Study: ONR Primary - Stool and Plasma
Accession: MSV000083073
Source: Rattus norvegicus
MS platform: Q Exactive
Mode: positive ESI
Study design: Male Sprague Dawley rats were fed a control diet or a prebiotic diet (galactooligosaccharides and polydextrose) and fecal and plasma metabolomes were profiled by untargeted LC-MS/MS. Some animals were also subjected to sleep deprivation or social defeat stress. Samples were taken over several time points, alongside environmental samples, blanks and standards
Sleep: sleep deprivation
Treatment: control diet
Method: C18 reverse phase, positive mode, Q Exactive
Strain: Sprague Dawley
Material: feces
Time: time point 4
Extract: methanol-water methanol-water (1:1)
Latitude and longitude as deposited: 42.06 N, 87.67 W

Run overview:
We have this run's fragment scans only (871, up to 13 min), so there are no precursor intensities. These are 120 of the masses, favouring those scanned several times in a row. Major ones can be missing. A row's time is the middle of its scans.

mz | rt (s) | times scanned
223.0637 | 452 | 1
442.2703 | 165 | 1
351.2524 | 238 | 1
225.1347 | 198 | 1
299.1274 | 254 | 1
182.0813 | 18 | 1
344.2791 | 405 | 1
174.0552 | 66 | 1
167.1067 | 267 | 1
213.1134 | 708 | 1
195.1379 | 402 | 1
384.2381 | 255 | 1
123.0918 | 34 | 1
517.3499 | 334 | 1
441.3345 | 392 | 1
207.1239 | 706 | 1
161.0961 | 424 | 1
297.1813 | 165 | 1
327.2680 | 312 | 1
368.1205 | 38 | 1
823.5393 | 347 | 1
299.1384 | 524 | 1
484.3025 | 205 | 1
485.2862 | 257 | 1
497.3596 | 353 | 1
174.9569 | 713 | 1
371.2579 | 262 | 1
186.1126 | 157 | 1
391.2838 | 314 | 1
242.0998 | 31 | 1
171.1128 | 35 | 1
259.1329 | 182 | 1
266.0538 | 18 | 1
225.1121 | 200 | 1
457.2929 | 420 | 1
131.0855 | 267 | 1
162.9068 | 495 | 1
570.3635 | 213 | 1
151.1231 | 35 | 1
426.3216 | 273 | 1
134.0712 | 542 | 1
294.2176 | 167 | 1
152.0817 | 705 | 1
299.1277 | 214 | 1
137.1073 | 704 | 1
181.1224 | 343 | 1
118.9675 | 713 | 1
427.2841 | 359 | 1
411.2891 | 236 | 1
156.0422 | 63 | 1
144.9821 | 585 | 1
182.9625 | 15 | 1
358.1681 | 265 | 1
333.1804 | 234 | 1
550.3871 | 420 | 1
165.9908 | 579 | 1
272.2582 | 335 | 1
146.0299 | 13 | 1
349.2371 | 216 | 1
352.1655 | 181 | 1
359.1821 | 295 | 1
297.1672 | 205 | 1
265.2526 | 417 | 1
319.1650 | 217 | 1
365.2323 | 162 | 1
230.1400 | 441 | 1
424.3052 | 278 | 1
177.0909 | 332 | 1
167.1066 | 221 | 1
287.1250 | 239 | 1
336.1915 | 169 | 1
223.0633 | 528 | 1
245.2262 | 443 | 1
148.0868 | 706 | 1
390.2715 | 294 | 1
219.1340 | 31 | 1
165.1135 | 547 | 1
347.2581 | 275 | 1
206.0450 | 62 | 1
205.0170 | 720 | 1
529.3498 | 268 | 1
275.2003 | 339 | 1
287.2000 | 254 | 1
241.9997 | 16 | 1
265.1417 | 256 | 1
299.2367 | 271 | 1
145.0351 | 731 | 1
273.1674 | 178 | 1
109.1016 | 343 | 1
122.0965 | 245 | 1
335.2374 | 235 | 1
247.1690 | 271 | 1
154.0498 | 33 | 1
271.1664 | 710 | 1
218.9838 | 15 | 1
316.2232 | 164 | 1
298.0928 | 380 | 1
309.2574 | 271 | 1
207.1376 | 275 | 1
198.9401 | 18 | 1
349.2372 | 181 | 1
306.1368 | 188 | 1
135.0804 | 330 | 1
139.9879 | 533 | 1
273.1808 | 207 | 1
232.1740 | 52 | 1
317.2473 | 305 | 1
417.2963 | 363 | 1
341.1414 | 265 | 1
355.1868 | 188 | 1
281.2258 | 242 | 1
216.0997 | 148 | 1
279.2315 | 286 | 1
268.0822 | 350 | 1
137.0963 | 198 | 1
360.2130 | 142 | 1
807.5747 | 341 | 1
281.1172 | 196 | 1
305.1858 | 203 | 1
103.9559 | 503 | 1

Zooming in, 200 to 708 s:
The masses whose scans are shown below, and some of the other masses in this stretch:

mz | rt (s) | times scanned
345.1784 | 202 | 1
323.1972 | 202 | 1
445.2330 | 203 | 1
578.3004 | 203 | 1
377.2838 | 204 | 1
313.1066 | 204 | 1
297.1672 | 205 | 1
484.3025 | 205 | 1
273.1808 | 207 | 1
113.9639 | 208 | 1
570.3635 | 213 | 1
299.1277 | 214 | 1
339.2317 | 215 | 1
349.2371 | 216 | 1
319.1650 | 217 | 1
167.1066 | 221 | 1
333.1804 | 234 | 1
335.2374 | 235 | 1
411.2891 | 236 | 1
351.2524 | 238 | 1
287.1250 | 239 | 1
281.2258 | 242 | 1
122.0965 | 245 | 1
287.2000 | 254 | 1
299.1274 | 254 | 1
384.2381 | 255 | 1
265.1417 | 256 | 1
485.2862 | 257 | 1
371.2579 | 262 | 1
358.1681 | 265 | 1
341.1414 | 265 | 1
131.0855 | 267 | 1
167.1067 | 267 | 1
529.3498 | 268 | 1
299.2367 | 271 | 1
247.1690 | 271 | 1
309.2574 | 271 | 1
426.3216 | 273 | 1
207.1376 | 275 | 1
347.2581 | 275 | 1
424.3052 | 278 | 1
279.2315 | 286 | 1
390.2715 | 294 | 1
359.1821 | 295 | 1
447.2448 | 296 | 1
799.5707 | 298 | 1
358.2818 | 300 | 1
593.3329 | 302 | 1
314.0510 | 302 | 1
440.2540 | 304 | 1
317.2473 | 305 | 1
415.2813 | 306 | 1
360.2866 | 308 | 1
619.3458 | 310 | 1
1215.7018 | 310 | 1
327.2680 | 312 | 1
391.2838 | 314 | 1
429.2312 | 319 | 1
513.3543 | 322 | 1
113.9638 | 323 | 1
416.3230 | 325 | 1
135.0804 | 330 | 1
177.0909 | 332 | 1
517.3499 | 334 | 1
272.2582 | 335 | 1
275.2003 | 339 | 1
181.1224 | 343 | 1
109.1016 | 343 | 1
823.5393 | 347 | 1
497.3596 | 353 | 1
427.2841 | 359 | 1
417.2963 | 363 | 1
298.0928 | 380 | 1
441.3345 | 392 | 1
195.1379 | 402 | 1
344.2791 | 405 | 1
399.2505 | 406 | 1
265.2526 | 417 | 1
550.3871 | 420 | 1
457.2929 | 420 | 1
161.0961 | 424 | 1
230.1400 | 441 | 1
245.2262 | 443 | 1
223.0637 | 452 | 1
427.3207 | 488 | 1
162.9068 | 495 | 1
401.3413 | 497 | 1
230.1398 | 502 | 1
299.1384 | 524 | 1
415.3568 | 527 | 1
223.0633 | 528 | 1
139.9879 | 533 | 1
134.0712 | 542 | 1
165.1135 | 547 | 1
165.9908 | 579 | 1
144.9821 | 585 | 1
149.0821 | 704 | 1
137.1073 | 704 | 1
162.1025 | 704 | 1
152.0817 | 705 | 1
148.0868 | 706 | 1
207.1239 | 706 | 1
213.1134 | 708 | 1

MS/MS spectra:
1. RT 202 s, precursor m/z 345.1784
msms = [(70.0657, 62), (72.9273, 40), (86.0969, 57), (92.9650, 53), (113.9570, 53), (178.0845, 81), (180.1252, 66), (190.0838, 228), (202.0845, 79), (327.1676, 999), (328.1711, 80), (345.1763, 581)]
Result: Precursor loses H2O to 327.1676. By mass alone: 86.0969 C5H12N+, 70.0657 C4H8N+. Formula candidates: C17H26N2NaO4+ 0.28. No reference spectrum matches.

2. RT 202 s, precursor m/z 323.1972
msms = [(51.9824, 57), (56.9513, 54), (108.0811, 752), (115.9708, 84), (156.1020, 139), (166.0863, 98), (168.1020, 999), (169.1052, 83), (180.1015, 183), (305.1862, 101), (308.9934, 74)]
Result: Tentative composition C17H27N2O4+. Confidence 0.64.
Assigned peaks: 108.0811 = C7H10N+; 156.1020 = C8H14NO2+; 166.0863 = C9H12NO2+; 168.1020 = C9H14NO2+; 180.1015 = C10H14NO2+; 305.1862 = C17H25N2O3+ (H2O lost)

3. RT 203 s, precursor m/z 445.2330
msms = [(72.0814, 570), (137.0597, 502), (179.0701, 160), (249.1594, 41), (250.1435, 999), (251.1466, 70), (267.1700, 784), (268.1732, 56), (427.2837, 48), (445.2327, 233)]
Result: [M+H]+ of C24H32N2O6; best candidate, uncertain: JBIR-94, COc1cc(CCC(=O)NCCCCNC(=O)CCc2ccc(O)c(OC)c2)ccc1O. Confidence 0.70. Likely class: Phenols.
Assigned peaks: 72.0814 = C4H10N+; 137.0597 = C8H9O2+; 179.0701 = C10H11O3+; 249.1594 = C14H21N2O2+; 250.1435 = C14H20NO3+; 267.1700 = C14H23N2O3+; 445.2327 = precursor
Ranked candidates for C24H32N2O6 [M+H]+: JBIR-94, COc1cc(CCC(=O)NCCCCNC(=O)CCc2ccc(O)c(OC)c2)ccc1O 0.70; none of these 0.30

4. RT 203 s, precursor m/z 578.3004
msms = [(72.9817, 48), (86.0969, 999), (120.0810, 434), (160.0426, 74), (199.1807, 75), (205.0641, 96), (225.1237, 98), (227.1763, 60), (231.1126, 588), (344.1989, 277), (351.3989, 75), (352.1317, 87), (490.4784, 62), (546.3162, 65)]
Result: Tentative composition C28H44N5O6S+. Confidence 0.65.
Assigned peaks: 86.0969 = C5H12N+; 120.0810 = C8H10N+; 160.0426 = C6H10NO2S+; 199.1807 = C11H23N2O+; 225.1237 = C11H17N2O3+; 227.1763 = C12H23N2O2+; 231.1126 = C13H15N2O2+; 344.1989 = C21H28O4+•; 352.1317 = C16H22N3O4S+

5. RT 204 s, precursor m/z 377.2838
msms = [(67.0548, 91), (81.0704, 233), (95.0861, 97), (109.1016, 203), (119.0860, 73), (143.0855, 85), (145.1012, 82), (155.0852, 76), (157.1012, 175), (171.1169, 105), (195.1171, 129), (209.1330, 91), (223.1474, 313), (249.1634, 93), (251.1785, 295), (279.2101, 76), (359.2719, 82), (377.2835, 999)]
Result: By mass alone: 171.1169 C13H15+, 157.1012 C12H13+, 155.0852 C12H11+, 145.1012 C11H13+, 143.0855 C11H11+, 119.0860 C9H11+, 109.1016 C8H13+, 95.0861 C7H11+, 81.0704 C6H9+, 67.0548 C5H7+. Formula: undetermined. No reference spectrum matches.

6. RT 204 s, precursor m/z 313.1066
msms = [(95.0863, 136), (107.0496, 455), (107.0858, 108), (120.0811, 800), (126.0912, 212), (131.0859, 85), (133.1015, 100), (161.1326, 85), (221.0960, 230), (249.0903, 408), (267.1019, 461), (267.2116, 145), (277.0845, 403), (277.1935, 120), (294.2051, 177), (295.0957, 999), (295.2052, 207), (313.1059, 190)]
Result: Precursor loses H2O to 295.0957, CH2O2 to 267.1019, CH2O2 + H2O to 249.0903. By mass alone: 161.1326 C12H17+, 133.1015 C10H13+, 131.0859 C10H11+, 126.0912 C7H12NO+, 120.0811 C8H10N+, 107.0858 C8H11+, 107.0496 C7H7O+, 95.0863 C7H11+. Commonly read as 120.0811 (phenylalanine immonium), though other structures fit. Formula: undetermined. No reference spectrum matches.

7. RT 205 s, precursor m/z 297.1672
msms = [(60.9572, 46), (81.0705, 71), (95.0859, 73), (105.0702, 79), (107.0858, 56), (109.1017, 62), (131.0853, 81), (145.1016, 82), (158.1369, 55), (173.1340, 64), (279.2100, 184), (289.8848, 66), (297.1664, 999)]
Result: Tentative composition C14H26NaO5+. This spectrum alone may not be enough to confirm it. Confidence 0.72.
Assigned peaks: 81.0705 = C6H9+; 95.0859 = C7H11+; 105.0702 = C8H9+; 107.0858 = C8H11+; 109.1017 = C8H13+; 131.0853 = C10H11+; 145.1016 = C11H13+; 297.1664 = precursor

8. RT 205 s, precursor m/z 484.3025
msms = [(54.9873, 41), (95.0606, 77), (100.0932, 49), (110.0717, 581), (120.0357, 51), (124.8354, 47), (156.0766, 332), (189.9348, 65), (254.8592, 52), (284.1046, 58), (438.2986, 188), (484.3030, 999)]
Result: Ion C24H42N3O7+, likely [M+H]+ of C24H41N3O7; structure open. Confidence 0.80. Likely class: Carboxylic acids and derivatives.
Assigned peaks: 95.0606 = C5H7N2+; 110.0717 = C5H8N3+; 156.0766 = C6H10N3O2+; 438.2986 = C23H40N3O5+ (CH2O2 lost); 484.3030 = precursor
Ranked candidates for C24H41N3O7 [M+H]+: CC(CCCCCCCCCC(=O)NC(Cc1cnc[nH]1)C(=O)O)OC1OC(C)C(O)CC1O (in silico) 0.11; none of these 0.89

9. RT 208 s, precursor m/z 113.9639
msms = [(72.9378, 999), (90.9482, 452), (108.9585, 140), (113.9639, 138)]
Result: Reads as iron adduct ion (FeC2H4NO+). Confidence 0.97.

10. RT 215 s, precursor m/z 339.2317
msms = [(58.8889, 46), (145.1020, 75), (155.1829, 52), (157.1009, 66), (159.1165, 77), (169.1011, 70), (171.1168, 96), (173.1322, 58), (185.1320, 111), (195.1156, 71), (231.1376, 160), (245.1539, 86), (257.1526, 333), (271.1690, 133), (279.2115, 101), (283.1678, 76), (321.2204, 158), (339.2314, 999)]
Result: The ion is C23H31O2+. Confidence 0.96. Likely class: Steroids and steroid derivatives.
Assigned peaks: 145.1020 = C11H13+; 157.1009 = C12H13+; 159.1165 = C12H15+; 169.1011 = C13H13+; 171.1168 = C13H15+; 173.1322 = C13H17+; 185.1320 = C14H17+; 231.1376 = C15H19O2+; 245.1539 = C16H21O2+ (C7H10 lost); 271.1690 = C18H23O2+ (C5H8 lost); 279.2115 = C21H27+ (C2H4O2 lost); 321.2204 = C23H29O+ (H2O lost); 339.2314 = precursor
Ranked candidates: CC12CCC(O)CC1CCC1C2CC(O)C2(C)C(C3=CC(=O)OC3)CCC12 as [M+H-2H2O]+ 0.07; Digitoxigenin, CC12CCC(O)CC1CCC1C2CCC2(C)C(C3=CC(=O)OC3)CCC12O as [M+H-2H2O]+ 0.05; C=C1C=C2CCC3C(=CCC4(C)C3CCC43CCC(=O)O3)C2(C)CC1 as [M+H]+ 0.04; CC(CC(=O)O)C1CC=C2C3=CCC4CC(O)CCC4(C)C3CC(O)C21C as [M+H-2H2O]+ (in silico) 0.03; none of these 0.81

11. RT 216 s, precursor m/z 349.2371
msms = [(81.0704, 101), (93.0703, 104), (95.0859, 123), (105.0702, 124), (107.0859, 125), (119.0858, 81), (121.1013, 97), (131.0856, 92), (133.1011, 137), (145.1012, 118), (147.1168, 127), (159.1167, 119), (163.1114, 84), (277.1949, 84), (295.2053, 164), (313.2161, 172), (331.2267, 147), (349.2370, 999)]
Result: [M+H]+ of C21H32O4; a weak lead is Alfadolone, CC12CC(=O)C3C(CCC4CC(O)CCC43C)C1CCC2C(=O)CO or something close to it. Confidence 0.68.
Assigned peaks: 81.0704 = C6H9+; 93.0703 = C7H9+; 95.0859 = C7H11+; 105.0702 = C8H9+; 107.0859 = C8H11+; 119.0858 = C9H11+; 121.1013 = C9H13+; 131.0856 = C10H11+; 133.1011 = C10H13+; 145.1012 = C11H13+; 147.1168 = C11H15+; 159.1167 = C12H15+; 163.1114 = C11H15O+; 277.1949 = C21H25+; 295.2053 = C21H27O+ (3 H2O lost); 313.2161 = C21H29O2+ (2 H2O lost); 331.2267 = C21H31O3+ (H2O lost); 349.2370 = precursor
Ranked candidates for C21H32O4 [M+H]+: Alfadolone, CC12CC(=O)C3C(CCC4CC(O)CCC43C)C1CCC2C(=O)CO 0.29; CC(=O)C1(O)CCC2C3CCC4CC(O)CCC4(C)C3C(=O)CC21C 0.20; CC(=O)C1CCC2C3CCC4CC(O)C(O)CC4(C)C3C(=O)CC12C 0.07; none of these 0.44

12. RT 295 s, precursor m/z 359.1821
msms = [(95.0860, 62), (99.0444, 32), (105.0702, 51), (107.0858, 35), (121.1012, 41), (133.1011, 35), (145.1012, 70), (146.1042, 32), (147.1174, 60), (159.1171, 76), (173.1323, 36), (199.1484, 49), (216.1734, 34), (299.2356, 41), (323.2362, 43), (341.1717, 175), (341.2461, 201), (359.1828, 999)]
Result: Ion C19H28NaO5+, likely [M+Na]+ of C19H28O5; structure open. Confidence 0.74.
Assigned peaks: 95.0860 = C7H11+; 99.0444 = C5H7O2+; 105.0702 = C8H9+; 107.0858 = C8H11+; 121.1012 = C9H13+; 133.1011 = C10H13+; 145.1012 = C11H13+; 147.1174 = C11H15+; 159.1171 = C12H15+; 173.1323 = C13H17+; 199.1484 = C15H19+; 341.1717 = C19H26NaO4+ (H2O lost); 359.1828 = precursor

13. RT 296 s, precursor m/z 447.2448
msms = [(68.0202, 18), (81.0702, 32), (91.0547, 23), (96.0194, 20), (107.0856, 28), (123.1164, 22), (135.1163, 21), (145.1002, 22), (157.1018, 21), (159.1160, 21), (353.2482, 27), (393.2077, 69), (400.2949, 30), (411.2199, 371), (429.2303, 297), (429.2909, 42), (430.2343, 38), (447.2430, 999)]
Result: By mass alone: 157.1018 C12H13+, 135.1163 C10H15+, 123.1164 C9H15+, 107.0856 C8H11+, 96.0194 C3H2N3O+, 91.0547 C7H7+, 81.0702 C6H9+. Formula: undetermined. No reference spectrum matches.

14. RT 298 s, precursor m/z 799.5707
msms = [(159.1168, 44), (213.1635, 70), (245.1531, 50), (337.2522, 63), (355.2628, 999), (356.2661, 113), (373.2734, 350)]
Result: Tentative composition C48H79O9+. Another ion of the same compound would help confirm this. Confidence 0.86.
Assigned peaks: 159.1168 = C12H15+; 213.1635 = C16H21+; 245.1531 = C16H21O2+; 337.2522 = C24H33O+; 355.2628 = C24H35O2+; 373.2734 = C24H37O3+

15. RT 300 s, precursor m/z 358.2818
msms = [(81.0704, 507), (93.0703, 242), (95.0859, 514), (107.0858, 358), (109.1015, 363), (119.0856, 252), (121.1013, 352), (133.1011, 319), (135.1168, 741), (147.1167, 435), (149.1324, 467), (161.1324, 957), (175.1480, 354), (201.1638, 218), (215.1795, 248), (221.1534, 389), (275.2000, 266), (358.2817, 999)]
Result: By mass alone: 161.1324 C12H17+, 149.1324 C11H17+, 147.1167 C11H15+, 135.1168 C10H15+, 133.1011 C10H13+, 121.1013 C9H13+, 119.0856 C9H11+, 109.1015 C8H13+, 107.0858 C8H11+, 95.0859 C7H11+, 93.0703 C7H9+, 81.0704 C6H9+. Formula: undetermined. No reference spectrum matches.

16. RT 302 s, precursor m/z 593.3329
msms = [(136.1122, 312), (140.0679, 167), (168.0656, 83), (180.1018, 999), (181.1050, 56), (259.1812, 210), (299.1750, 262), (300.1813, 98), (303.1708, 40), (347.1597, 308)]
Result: [M+H]+ of C33H44N4O6; best candidate, uncertain: Urobilinogen, CCC1=C(C)C(Cc2[nH]c(Cc3[nH]c(CC4NC(=O)C(C)=C4CC)c(C)c3CCC(=O)O)c(CCC(=O)O)c2C)NC1=O. Confidence 0.61. Likely class: Tetrapyrroles and derivatives.
Assigned peaks: 136.1122 = C9H14N+; 168.0656 = C8H10NO3+; 180.1018 = C10H14NO2+; 259.1812 = C16H23N2O+; 299.1750 = C18H23N2O2+; 303.1708 = C17H23N2O3+; 347.1597 = C18H23N2O5+
Ranked candidates for C33H44N4O6 [M+H]+: Urobilinogen, CCC1=C(C)C(Cc2[nH]c(Cc3[nH]c(CC4NC(=O)C(C)=C4CC)c(C)c3CCC(=O)O)c(CCC(=O)O)c2C)NC1=O 0.61; CCC1=C(C)C(Cc2[nH]c(Cc3[nH]c(CC4NC(=O)C(CC)=C4C)c(C)c3CCC(=O)O)c(CCC(=O)O)c2C)NC1=O 0.08; none of these 0.31

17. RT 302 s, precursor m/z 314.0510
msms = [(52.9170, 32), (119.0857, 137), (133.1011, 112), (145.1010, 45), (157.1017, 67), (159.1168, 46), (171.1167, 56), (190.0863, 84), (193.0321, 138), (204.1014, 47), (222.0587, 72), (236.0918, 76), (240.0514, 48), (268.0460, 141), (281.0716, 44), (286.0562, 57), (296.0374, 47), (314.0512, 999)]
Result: Tentative composition C13H16NO4S2+. This scan alone may not settle the call. Confidence 0.69.
Assigned peaks: 119.0857 = C9H11+; 133.1011 = C10H13+; 145.1010 = C11H13+; 157.1017 = C12H13+; 159.1168 = C12H15+; 171.1167 = C13H15+; 190.0863 = C11H12NO2+; 193.0321 = C10H9O2S+; 204.1014 = C12H14NO2+; 222.0587 = C11H12NO2S+ (C2H4O2S lost); 236.0918 = C12H14NO4+ (CH2S2 lost); 240.0514 = C11H14NOS2+ (C2H2O3 lost); 268.0460 = C12H14NO2S2+ (CH2O2 lost); 281.0716 = C13H15NO4S+•; 286.0562 = C12H16NO3S2+ (CO lost); 314.0512 = precursor
Ranked candidates for C13H15NO4S2 [M+H]+: Rentiapril, O=C(O)C1CSC(c2ccccc2O)N1C(=O)CCS 0.18; none of these 0.82

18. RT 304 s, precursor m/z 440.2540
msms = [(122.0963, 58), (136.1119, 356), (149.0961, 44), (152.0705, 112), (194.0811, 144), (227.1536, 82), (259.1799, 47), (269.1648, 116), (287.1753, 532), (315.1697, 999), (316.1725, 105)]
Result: Formula candidates: C25H34N3O4+ 0.89. If right, neutral C25H33N3O4, [M+H]+. Under C25H34N3O4+: peaks explained: 315.1697 C18H23N2O3+, 287.1753 C17H23N2O2+, 269.1648 C17H21N2O+, 259.1799 C16H23N2O+, 227.1536 C15H19N2+, 194.0811 C10H12NO3+, 152.0705 C8H10NO2+, 149.0961 C10H13O+, 136.1119 C9H14N+, 122.0963 C8H12N+. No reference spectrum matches.

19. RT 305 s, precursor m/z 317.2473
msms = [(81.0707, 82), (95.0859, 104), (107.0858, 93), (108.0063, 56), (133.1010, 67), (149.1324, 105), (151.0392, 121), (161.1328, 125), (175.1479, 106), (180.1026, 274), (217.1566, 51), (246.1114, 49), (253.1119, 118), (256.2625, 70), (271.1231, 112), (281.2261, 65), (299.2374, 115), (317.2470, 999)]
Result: The ion is C21H33O2+. Confidence 0.97.
Assigned peaks: 81.0707 = C6H9+; 95.0859 = C7H11+; 107.0858 = C8H11+; 133.1010 = C10H13+; 149.1324 = C11H17+; 161.1328 = C12H17+; 175.1479 = C13H19+; 281.2261 = C21H29+ (2 H2O lost); 299.2374 = C21H31O+ (H2O lost); 317.2470 = precursor
Ranked candidates for C21H32O2 [M+H]+: Methylstenbolone, CC1=CC2(C)C(CCC3C2CCC2(C)C3CCC2(C)O)CC1=O 0.17; pregnenolone, CC(=O)C1CCC2C3CC=C4CC(O)CCC4(C)C3CCC12C 0.13; CC(=O)C1CCC2C3C=CC4CC(O)CCC4(C)C3CCC12C 0.07; 5a-pregnanedione, CC(=O)C1C(=O)CC2C3CCC4CCCCC4(C)C3CCC12C 0.03; none of these 0.60

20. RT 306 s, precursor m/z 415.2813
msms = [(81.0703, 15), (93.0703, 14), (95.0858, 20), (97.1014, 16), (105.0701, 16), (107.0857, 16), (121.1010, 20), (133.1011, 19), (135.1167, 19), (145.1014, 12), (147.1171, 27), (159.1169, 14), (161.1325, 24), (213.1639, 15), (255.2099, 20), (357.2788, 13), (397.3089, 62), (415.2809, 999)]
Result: The ion is C24H40NaO4+. Confidence 1.00. Likely class: Steroids and steroid derivatives.
Assigned peaks: 81.0703 = C6H9+; 93.0703 = C7H9+; 95.0858 = C7H11+; 97.1014 = C7H13+; 105.0701 = C8H9+; 107.0857 = C8H11+; 121.1010 = C9H13+; 133.1011 = C10H13+; 135.1167 = C10H15+; 145.1014 = C11H13+; 147.1171 = C11H15+; 159.1169 = C12H15+; 161.1325 = C12H17+; 213.1639 = C16H21+; 255.2099 = C19H27+; 357.2788 = C24H37O2+; 415.2809 = precursor

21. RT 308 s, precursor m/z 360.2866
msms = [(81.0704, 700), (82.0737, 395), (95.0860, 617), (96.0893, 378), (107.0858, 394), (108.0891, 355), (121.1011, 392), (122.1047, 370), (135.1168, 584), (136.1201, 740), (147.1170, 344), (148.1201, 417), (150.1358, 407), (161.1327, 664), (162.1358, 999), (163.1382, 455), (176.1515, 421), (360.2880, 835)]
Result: By mass alone: 147.1170 C11H15+, 135.1168 C10H15+, 121.1011 C9H13+, 107.0858 C8H11+, 95.0860 C7H11+, 81.0704 C6H9+. Formula: undetermined. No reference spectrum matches.

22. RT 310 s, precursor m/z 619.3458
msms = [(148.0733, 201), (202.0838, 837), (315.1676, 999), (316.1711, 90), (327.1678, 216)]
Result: Likely Stercobilinogen, CCC1C(=O)NC(Cc2[nH]c(Cc3[nH]c(CC4NC(=O)C(C)C4CC)c(C)c3CCC(=O)O)c(CCC(=O)O)c2C)C1C (C33H48N4O6, [M+Na]+). Confidence 0.77.
Assigned peaks: 148.0733 = C7H11NNaO+; 202.0838 = C10H13NNaO2+
Ranked candidates for C33H48N4O6 [M+Na]+: Stercobilinogen, CCC1C(=O)NC(Cc2[nH]c(Cc3[nH]c(CC4NC(=O)C(C)C4CC)c(C)c3CCC(=O)O)c(CCC(=O)O)c2C)C1C 0.77; none of these 0.23

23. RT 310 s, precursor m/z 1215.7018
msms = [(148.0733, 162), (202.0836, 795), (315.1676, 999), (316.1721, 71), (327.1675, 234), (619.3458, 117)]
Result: Comes out with scan 22, and together they fit one molecule, C33H48N4O6, as [M+Na]+ there and [2M+Na]+ here. The ion is then C66H96N8NaO12+.
Assigned peaks: 148.0733 = C7H11NNaO+

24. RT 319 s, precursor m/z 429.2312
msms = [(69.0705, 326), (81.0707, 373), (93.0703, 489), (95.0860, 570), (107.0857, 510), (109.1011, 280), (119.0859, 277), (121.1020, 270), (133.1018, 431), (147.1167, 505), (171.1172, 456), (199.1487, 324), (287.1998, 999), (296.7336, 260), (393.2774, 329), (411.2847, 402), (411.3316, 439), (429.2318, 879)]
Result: By mass alone: 171.1172 C13H15+, 147.1167 C11H15+, 133.1018 C10H13+, 119.0859 C9H11+, 109.1011 C8H13+, 107.0857 C8H11+, 95.0860 C7H11+, 93.0703 C7H9+, 69.0705 C5H9+. Formula: undetermined. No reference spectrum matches.

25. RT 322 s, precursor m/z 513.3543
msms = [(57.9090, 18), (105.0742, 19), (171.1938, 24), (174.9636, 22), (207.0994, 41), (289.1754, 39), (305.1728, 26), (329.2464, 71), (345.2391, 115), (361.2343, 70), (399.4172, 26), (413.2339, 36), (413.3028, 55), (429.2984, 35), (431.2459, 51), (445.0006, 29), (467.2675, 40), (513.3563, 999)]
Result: Ion C30H50NaO5+, likely [M+Na]+ of C30H50O5; structure open. Confidence 0.73.
Assigned peaks: 207.0994 = C10H16NaO3+; 305.1728 = C16H26NaO4+; 329.2464 = C20H34NaO2+; 345.2391 = C20H34NaO3+; 361.2343 = C20H34NaO4+; 413.3028 = C25H42NaO3+; 429.2984 = C25H42NaO4+ (C5H8O lost); 513.3563 = precursor

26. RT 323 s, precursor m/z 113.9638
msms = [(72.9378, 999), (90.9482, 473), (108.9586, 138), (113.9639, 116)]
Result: Reads as iron adduct ion (FeC2H4NO+). Confidence 0.97.

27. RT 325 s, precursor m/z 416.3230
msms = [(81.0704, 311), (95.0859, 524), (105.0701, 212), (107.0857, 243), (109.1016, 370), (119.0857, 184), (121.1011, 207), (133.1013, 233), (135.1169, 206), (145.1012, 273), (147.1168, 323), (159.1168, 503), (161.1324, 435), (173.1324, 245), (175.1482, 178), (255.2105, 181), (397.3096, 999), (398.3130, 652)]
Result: The ion is C27H43O3+. Confidence 0.95. Likely class: Steroids and steroid derivatives. The selected precursor is its M+1 isotope peak.

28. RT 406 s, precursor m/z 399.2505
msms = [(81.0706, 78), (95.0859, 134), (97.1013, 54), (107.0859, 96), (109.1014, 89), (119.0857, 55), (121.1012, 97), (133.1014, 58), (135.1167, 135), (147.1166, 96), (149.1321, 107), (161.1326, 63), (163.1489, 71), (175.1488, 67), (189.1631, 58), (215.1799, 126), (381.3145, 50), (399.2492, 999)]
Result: [M+Na]+ of C23H36O4; best candidate, uncertain: 9'-Carboxy-gamma-chromanol, Cc1c(O)cc2c(c1C)OC(C)(CCCC(C)CCCC(C)C(=O)O)CC2. Another ion of the same compound would help confirm this. Confidence 0.63.
Assigned peaks: 81.0706 = C6H9+; 95.0859 = C7H11+; 97.1013 = C7H13+; 107.0859 = C8H11+; 109.1014 = C8H13+; 119.0857 = C9H11+; 121.1012 = C9H13+; 133.1014 = C10H13+; 135.1167 = C10H15+; 147.1166 = C11H15+; 149.1321 = C11H17+; 161.1326 = C12H17+; 163.1489 = C12H19+; 175.1488 = C13H19+; 189.1631 = C14H21+; 215.1799 = C16H23+; 399.2492 = precursor

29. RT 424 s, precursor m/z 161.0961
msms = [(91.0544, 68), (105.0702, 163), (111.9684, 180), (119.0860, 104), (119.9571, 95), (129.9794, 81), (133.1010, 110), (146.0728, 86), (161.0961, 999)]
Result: The ion is C11H13O+. This scan alone may not settle the call. Confidence 0.98.
Assigned peaks: 91.0544 = C7H7+ (C4H6O lost); 105.0702 = C8H9+ (C3H4O lost); 119.0860 = C9H11+ (C2H2O lost); 133.1010 = C10H13+ (CO lost); 146.0728 = C10H10O+•; 161.0961 = precursor

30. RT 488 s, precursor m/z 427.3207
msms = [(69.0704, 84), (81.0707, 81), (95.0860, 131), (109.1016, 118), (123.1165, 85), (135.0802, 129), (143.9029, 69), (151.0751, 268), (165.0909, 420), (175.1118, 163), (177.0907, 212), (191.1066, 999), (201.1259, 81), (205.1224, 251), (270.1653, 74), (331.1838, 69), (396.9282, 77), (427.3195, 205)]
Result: The ion is C28H43O3+. Confidence 1.00. Likely class: Prenol lipids.
Assigned peaks: 69.0704 = C5H9+; 81.0707 = C6H9+; 95.0860 = C7H11+; 109.1016 = C8H13+; 123.1165 = C9H15+; 135.0802 = C9H11O+; 151.0751 = C9H11O2+; 165.0909 = C10H13O2+; 175.1118 = C12H15O+; 177.0907 = C11H13O2+; 191.1066 = C12H15O2+; 205.1224 = C13H17O2+; 427.3195 = precursor
Ranked candidates for C28H42O3 [M+H]+: CC(C)=CCCC(C)=CCCC(C)=CCCC1(C)CCc2c(C)c(OO)cc(C)c2O1 0.04; CC(C)=CCCC(C)=CCCC(C)=CCCC1(C)CCc2cc(OO)c(C)c(C)c2O1 0.03; 13'-Hydroxy-gamma-tocotrienol, CC(=CCCC(C)=CCCC(C)=CCCC1(C)CCc2cc(O)c(C)c(C)c2O1)CO 0.03; none of these 0.90

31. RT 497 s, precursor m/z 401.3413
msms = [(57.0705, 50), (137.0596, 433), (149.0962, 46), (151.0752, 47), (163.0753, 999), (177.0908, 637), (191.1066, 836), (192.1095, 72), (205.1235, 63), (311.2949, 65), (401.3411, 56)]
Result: The ion is C27H45O2+. Confidence 0.99.
Assigned peaks: 57.0705 = C4H9+; 137.0596 = C8H9O2+; 149.0962 = C10H13O+; 151.0752 = C9H11O2+; 163.0753 = C10H11O2+; 177.0908 = C11H13O2+; 191.1066 = C12H15O2+; 205.1235 = C13H17O2+; 311.2949 = C20H39O2+ (C7H6 lost); 401.3411 = precursor

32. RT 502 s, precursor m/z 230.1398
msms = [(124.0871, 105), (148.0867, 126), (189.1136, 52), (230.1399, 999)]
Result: The ion is C12H16N5+. Confidence 1.00.
Assigned peaks: 124.0871 = C6H10N3+; 148.0867 = C8H10N3+ (C4H6N2 lost); 189.1136 = C10H13N4+ (C2H3N lost); 230.1399 = precursor

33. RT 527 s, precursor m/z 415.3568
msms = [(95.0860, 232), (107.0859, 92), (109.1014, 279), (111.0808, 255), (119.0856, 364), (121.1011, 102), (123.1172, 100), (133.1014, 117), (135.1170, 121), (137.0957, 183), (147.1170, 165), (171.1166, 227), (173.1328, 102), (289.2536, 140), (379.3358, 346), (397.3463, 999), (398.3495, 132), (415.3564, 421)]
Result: Ion C28H47O2+, likely [M+H]+ of C28H46O2; structure open. Confidence 0.88. Likely class: Steroids and steroid derivatives.
Assigned peaks: 95.0860 = C7H11+; 107.0859 = C8H11+; 109.1014 = C8H13+; 111.0808 = C7H11O+; 119.0856 = C9H11+; 121.1011 = C9H13+; 123.1172 = C9H15+; 133.1014 = C10H13+; 135.1170 = C10H15+; 137.0957 = C9H13O+; 147.1170 = C11H15+; 171.1166 = C13H15+; 173.1328 = C13H17+; 289.2536 = C20H33O+; 379.3358 = C28H43+ (2 H2O lost); 397.3463 = C28H45O+ (H2O lost); 415.3564 = precursor

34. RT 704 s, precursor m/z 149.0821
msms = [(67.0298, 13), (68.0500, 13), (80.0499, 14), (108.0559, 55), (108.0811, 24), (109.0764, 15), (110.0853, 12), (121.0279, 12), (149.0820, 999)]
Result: The ion is C7H9N4+. Confidence 1.00.
Assigned peaks: 67.0298 = C3H3N2+ (C4H6N2 lost); 68.0500 = C4H6N+ (C3H3N3 lost); 80.0499 = C5H6N+ (C2H3N3 lost); 108.0559 = C5H6N3+ (C2H3N lost); 109.0764 = C6H9N2+ (CN2 lost); 149.0820 = precursor

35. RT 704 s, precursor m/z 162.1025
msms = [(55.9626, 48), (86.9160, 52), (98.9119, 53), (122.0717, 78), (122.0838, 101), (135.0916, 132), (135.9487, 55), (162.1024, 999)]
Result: Ion C9H12N3+, likely [M+H]+ of C9H11N3; structure open. Confidence 0.93.
Assigned peaks: 122.0717 = C6H8N3+ (C3H4 lost); 122.0838 = C7H10N2+•; 135.0916 = C8H11N2+ (HCN lost); 162.1024 = precursor
Ranked candidates for C9H11N3 [M+H]+: 2-[(4,6-dimethyl-2-pyridinyl)amino]acetonitrile, Cc1cc(C)nc(NCC#N)c1 0.22; 2-(5-amino-2-methylanilino)acetonitrile, Cc1ccc(N)cc1NCC#N 0.03; none of these 0.75

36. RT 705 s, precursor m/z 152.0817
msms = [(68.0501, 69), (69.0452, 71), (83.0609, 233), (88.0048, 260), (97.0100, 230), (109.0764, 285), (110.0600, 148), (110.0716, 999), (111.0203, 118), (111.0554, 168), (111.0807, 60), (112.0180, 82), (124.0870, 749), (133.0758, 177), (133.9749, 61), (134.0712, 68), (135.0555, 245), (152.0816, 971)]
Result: The ion is C7H10N3O+. Confidence 1.00.
Assigned peaks: 68.0501 = C4H6N+ (C3H4N2O lost); 69.0452 = C3H5N2+ (C4H5NO lost); 83.0609 = C4H7N2+ (C3H3NO lost); 109.0764 = C6H9N2+ (HNCO lost); 110.0600 = C6H8NO+ (CH2N2 lost); 110.0716 = C5H8N3+ (C2H2O lost); 111.0554 = C5H7N2O+ (C2H3N lost); 124.0870 = C6H10N3+ (CO lost); 134.0712 = C7H8N3+ (H2O lost); 135.0555 = C7H7N2O+ (NH3 lost); 152.0816 = precursor

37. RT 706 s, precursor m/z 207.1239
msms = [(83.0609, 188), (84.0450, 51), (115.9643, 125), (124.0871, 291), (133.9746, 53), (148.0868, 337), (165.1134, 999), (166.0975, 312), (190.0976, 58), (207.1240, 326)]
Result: The ion is C10H15N4O+. Confidence 1.00.
Assigned peaks: 83.0609 = C4H7N2+; 84.0450 = C4H6NO+; 124.0871 = C6H10N3+ (C4H5NO lost); 148.0868 = C8H10N3+ (C2H5NO lost); 165.1134 = C8H13N4+ (C2H2O lost); 166.0975 = C8H12N3O+ (C2H3N lost); 190.0976 = C10H12N3O+ (NH3 lost); 207.1240 = precursor

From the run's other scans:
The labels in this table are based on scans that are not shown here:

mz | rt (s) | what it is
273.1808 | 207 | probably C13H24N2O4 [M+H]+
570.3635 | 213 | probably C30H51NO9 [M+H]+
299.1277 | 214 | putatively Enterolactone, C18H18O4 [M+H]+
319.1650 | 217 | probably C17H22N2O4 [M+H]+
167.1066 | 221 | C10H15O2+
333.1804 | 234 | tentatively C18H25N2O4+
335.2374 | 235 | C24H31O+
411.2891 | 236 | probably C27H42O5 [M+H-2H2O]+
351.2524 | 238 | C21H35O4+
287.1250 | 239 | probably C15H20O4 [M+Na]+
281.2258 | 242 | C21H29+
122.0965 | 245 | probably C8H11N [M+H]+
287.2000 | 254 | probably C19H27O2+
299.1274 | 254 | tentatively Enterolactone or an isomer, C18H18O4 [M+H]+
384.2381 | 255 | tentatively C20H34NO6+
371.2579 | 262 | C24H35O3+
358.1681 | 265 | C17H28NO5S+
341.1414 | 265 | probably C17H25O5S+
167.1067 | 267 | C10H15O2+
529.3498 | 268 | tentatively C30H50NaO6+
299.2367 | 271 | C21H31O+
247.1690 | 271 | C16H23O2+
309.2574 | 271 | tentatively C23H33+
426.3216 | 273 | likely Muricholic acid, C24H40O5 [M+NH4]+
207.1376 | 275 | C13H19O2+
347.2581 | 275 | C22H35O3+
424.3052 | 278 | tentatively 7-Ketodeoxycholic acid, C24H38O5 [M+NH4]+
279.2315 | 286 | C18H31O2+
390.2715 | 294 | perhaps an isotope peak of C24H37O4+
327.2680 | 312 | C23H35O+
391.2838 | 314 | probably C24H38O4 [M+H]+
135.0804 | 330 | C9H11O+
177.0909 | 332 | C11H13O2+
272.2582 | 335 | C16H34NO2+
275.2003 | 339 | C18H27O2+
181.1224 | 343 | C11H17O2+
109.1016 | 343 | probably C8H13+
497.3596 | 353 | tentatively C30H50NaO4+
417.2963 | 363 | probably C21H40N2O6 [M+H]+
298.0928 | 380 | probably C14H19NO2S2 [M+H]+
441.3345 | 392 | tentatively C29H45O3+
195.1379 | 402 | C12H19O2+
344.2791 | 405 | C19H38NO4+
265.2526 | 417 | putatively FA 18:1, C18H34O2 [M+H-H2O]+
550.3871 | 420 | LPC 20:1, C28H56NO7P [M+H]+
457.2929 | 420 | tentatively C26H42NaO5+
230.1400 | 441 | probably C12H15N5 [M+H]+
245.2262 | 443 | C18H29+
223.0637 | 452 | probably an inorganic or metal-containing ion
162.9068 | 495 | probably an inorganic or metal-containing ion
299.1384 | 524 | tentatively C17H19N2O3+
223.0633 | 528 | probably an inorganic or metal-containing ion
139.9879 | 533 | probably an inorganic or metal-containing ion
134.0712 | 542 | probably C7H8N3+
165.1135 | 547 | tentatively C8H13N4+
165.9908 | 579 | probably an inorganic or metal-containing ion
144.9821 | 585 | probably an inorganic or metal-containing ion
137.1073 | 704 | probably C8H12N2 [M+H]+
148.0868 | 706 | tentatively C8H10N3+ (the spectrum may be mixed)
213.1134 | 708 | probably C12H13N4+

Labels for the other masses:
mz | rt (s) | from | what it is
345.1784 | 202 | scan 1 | not assigned
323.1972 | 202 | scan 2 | tentatively C17H27N2O4+
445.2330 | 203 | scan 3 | tentatively JBIR-94, C24H32N2O6 [M+H]+
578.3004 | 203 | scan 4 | tentatively C28H44N5O6S+
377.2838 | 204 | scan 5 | not assigned
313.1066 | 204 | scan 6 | not assigned
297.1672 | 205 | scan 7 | tentatively C14H26NaO5+
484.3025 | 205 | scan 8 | probably C24H41N3O7 [M+H]+
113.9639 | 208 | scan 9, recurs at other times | probably an iron adduct ion (perhaps background, or a peak's tail)
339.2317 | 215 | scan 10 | C23H31O2+
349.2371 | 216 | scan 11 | tentatively Alfadolone or an isomer, C21H32O4 [M+H]+
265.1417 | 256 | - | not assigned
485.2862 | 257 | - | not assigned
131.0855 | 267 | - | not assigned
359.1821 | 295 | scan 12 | probably C19H28O5 [M+Na]+
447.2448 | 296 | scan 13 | not assigned
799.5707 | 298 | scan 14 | tentatively C48H79O9+
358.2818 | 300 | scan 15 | not assigned
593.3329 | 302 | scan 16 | tentatively Urobilinogen, C33H44N4O6 [M+H]+
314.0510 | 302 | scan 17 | tentatively C13H16NO4S2+
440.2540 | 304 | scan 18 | not assigned
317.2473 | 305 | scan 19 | C21H33O2+
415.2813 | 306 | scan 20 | C24H40NaO4+
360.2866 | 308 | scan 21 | not assigned
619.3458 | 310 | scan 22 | likely Stercobilinogen, C33H48N4O6 [M+Na]+
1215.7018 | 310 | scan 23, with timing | probably [2M+Na]+ of the molecule that gives 619.3458 (likely Stercobilinogen)
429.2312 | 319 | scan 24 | not assigned
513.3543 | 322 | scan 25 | probably C30H50O5 [M+Na]+
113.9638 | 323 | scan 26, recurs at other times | probably an iron adduct ion (perhaps background, or a peak's tail)
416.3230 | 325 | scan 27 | perhaps an isotope peak of C27H43O3+
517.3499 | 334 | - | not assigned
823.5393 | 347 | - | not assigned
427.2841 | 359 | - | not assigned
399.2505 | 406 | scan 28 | tentatively 9'-Carboxy-gamma-chromanol, C23H36O4 [M+Na]+
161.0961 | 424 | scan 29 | probably C11H13O+
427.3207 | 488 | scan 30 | C28H43O3+
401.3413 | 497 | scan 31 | C27H45O2+
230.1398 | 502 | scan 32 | C12H16N5+
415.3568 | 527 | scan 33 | probably C28H46O2 [M+H]+
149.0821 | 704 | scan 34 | C7H9N4+
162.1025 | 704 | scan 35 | probably C9H11N3 [M+H]+
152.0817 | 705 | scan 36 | C7H10N3O+
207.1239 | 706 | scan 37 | C10H15N4O+

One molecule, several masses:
- At 310 s, 2 masses probably come from one molecule, likely Stercobilinogen (C33H48N4O6): 619.3458 [M+Na]+ and 1215.7018 [2M+Na]+.